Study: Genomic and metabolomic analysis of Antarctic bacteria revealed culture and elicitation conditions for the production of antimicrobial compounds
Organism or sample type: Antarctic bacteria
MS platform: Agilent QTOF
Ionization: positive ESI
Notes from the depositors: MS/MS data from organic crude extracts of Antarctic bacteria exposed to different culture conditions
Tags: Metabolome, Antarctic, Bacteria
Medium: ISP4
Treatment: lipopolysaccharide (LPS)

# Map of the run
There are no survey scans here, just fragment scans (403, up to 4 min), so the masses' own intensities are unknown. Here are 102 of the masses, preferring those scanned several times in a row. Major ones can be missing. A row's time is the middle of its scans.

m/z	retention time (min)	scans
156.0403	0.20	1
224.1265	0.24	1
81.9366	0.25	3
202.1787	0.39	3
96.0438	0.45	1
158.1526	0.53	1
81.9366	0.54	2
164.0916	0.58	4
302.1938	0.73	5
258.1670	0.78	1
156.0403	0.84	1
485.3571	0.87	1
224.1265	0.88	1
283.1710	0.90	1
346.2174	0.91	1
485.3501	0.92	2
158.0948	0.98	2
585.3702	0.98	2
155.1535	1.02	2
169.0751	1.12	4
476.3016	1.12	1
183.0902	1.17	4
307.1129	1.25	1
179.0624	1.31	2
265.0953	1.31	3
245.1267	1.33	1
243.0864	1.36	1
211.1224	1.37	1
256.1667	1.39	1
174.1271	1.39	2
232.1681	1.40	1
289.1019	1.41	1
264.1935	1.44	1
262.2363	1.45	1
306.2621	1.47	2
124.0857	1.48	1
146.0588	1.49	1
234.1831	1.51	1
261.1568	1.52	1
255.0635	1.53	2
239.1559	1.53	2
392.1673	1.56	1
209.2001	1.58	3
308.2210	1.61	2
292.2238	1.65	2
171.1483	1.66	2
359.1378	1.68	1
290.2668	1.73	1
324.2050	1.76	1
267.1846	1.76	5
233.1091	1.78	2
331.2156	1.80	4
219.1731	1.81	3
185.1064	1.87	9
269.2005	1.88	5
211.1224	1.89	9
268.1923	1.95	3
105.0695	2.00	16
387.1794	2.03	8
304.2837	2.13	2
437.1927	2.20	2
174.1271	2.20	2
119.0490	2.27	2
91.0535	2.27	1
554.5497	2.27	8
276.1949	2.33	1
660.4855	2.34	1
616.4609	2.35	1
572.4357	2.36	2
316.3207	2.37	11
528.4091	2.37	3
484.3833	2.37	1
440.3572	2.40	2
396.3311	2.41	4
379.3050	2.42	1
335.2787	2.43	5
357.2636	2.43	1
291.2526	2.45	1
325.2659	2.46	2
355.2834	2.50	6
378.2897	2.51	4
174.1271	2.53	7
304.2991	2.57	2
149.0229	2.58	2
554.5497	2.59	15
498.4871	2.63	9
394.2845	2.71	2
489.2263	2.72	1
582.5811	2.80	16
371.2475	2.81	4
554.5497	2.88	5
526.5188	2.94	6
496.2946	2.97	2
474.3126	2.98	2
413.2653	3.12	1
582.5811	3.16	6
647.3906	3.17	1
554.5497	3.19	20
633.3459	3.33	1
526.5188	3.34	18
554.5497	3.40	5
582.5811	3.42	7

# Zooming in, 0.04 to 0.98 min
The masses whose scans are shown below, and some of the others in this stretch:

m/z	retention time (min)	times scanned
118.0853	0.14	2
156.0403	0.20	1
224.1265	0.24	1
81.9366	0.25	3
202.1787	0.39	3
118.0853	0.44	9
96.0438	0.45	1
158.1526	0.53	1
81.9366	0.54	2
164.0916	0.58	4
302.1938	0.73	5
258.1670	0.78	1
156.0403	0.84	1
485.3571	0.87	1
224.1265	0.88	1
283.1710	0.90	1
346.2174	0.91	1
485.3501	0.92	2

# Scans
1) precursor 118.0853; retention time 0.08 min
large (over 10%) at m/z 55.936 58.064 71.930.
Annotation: Composition C5H12NO2+; not identified further.
Assigned peaks: m/z 58.064 C3H8N+ loss of C2H4O2

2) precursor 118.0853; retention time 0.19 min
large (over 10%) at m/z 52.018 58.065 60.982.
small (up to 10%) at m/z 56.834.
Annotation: Composition C5H12NO2+; not identified further.
Assigned peaks: m/z 52.018 C3H2N+ | m/z 58.065 C3H8N+ loss of C2H4O2

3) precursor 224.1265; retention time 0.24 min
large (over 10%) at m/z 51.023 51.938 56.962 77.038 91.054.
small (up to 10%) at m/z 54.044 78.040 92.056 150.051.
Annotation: Composition C12H18NO3+; not identified further. A better scan would help confirm this.
Assigned peaks: m/z 51.023 C4H3+ | m/z 77.038 C6H5+ | m/z 91.054 C7H7+

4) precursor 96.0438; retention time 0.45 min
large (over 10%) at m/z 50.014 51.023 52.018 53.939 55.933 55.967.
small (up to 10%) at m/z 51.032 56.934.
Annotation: Ion formula probably C5H6NO+. Some main peaks are unassigned, so the spectrum may be mixed.

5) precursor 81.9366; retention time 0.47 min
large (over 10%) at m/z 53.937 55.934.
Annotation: Reads as inorganic or metal-containing ion.

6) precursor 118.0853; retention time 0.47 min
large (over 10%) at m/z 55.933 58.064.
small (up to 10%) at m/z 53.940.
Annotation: Ion formula probably C5H12NO2+. Some main peaks are unassigned, so the spectrum may be mixed.

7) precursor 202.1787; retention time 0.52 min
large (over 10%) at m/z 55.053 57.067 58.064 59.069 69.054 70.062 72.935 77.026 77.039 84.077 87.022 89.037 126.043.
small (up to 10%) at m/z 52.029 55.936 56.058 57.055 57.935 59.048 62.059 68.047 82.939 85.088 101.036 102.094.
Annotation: Ion formula probably C11H24NO2+.

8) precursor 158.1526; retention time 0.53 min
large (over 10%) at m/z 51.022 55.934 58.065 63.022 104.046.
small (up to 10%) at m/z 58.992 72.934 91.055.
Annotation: Ion formula probably C9H20NO+. A better scan would help confirm this.
Assigned peaks: m/z 51.022 C4H3+ | m/z 58.065 C3H8N+

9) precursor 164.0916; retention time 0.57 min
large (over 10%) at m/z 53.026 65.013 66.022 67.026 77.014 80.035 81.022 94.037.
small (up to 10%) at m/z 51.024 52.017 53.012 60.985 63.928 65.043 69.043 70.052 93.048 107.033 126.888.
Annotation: [M+H]+ of C7H9N5, probably 6-dimethylaminopurine, CN(C)c1ncnc2nc[nH]c12. A better scan would help confirm this.
Possible structures for C7H9N5 [M+H]+ (probability): 6-dimethylaminopurine, CN(C)c1ncnc2nc[nH]c12, p=0.75 | N,N-dimethylpurin-4-amine, CN(C)C12N=CN=CC1=NC=N2, p=0.03 | none of these, p=0.22
Assigned peaks: m/z 51.024 C4H3+ | m/z 52.017 C3H2N+ | m/z 65.013 C3HN2+ loss of C4H9N3 | m/z 69.043 C3H5N2+ loss of C4H5N3 | m/z 77.014 C4HN2+ loss of C3H9N3

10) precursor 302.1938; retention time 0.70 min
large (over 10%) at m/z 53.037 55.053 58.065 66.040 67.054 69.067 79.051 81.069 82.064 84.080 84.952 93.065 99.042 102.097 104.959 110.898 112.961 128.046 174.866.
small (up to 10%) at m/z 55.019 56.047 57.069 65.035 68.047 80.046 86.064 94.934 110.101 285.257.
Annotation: Ion C15H28NO5+, likely [M+H]+ of C15H27NO5; structure open.
Possible structures for C15H27NO5 [M+H]+ (probability): CC1(C)CC(OC(=O)CCC(=O)O)CC(C)(C)N1CCO, p=0.11 | CC1(C)CC(O)CC(C)(C)N1CCOC(=O)CCC(=O)O, p=0.04 | none of these, p=0.85
Assigned peaks: m/z 53.037 C4H5+ | m/z 55.019 C3H3O+ | m/z 55.053 C4H7+ | m/z 57.069 C4H9+ | m/z 58.065 C3H8N+ | m/z 67.054 C5H7+ | m/z 81.069 C6H9+ | m/z 82.064 C5H8N+ | m/z 84.080 C5H10N+ | m/z 99.042 C5H7O2+

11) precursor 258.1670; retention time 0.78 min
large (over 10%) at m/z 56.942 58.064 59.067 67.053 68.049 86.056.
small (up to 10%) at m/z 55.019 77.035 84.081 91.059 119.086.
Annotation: Ion formula probably C13H24NO4+. A better scan would help confirm this.
Assigned peaks: m/z 55.019 C3H3O+ | m/z 58.064 C3H8N+ | m/z 67.053 C5H7+ | m/z 68.049 C4H6N+ | m/z 84.081 C5H10N+ | m/z 119.086 C9H11+

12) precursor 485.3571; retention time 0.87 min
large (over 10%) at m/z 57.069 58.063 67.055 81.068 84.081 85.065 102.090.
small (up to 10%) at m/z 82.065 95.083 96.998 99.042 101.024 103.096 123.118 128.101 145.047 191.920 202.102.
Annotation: Ion C26H49N2O6+, likely [M+H]+ of C26H48N2O6; structure open.
Possible structures for C26H48N2O6 [M+H]+ (probability): CC1(C)CC(OC(=O)CCC(=O)OC2CC(C)(C)N(CCO)C(C)(C)C2)CC(C)(C)N1CCO, p=0.28 | CC1(C)CC(OC(=O)CCCCCCC(=O)OC2CC(C)(C)N(O)C(C)(C)C2)CC(C)(C)N1O, p=0.04 | CC1(C)CC(C(CC(=O)O)(C(=O)O)C2CC(C)(C)N(CCO)C(C)(C)C2)CC(C)(C)N1CCO, p=0.03 | CC(O)N1C(C)(C)CC(OC(=O)CCC(=O)OC2CC(C)(C)N(C(C)O)C(C)(C)C2)CC1(C)C, p=0.03 | none of these, p=0.62
Assigned peaks: m/z 57.069 C4H9+ | m/z 58.063 C3H8N+ | m/z 67.055 C5H7+ | m/z 81.068 C6H9+ | m/z 82.065 C5H8N+ | m/z 84.081 C5H10N+ | m/z 85.065 C5H9O+ | m/z 101.024 C4H5O3+ | m/z 102.090 C5H12NO+ | m/z 123.118 C9H15+

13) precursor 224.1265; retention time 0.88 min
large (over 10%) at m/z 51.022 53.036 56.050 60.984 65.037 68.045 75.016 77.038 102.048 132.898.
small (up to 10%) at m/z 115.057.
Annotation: Composition C12H18NO3+; not identified further. A better scan would help confirm this.
Assigned peaks: m/z 51.022 C4H3+ | m/z 56.050 C3H6N+ | m/z 77.038 C6H5+

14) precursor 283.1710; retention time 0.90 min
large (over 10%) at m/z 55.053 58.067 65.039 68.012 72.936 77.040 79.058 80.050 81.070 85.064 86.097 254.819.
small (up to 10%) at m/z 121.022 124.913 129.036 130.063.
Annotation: Low-mass fragments fit 86.097 C5H12N+, 81.070 C6H9+, 80.050 C5H6N+, 68.012 C3H2NO+, 65.039 C5H5+, 55.053 C4H7+.

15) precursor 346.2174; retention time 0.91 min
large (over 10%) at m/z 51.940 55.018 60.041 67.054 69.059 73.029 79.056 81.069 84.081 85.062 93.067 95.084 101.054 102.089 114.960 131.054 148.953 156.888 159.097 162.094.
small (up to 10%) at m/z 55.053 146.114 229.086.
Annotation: Low-mass fragments fit 84.081 C5H10N+, 73.029 C3H5O2+, 55.053 C4H7+, 55.018 C3H3O+. Possible markers: 84.081 (lysine or pipecolate immonium).

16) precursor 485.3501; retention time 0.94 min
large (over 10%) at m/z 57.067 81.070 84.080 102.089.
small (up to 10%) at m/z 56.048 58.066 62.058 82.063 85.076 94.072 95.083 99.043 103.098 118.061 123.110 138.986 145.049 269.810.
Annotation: Low-mass fragments fit 103.098 C3H11N4+, 85.076 C4H9N2+, 84.080 C5H10N+, 81.070 C6H9+, 62.058 C2H8NO+, 58.066 C3H8N+. Possible markers: 84.080 (lysine or pipecolate immonium).

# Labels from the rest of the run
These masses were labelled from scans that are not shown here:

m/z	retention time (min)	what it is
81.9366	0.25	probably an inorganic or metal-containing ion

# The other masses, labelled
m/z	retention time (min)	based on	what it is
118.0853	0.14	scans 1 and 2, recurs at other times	C5H12NO2+ (perhaps background, or a peak's tail)
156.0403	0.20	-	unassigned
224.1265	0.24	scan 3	probably C12H18NO3+
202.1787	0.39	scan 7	tentatively C11H24NO2+
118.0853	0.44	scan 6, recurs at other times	tentatively C5H12NO2+ (the spectrum may be mixed) (perhaps background, or a peak's tail)
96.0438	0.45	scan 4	tentatively C5H6NO+ (the spectrum may be mixed)
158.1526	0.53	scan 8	tentatively C9H20NO+
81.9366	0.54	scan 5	probably an inorganic or metal-containing ion
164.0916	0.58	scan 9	likely 6-dimethylaminopurine, C7H9N5 [M+H]+
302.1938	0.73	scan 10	probably C15H27NO5 [M+H]+
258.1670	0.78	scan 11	tentatively C13H24NO4+
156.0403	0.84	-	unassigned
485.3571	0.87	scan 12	probably C26H48N2O6 [M+H]+
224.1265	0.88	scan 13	probably C12H18NO3+
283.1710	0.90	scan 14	unassigned
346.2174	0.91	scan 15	unassigned
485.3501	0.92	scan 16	unassigned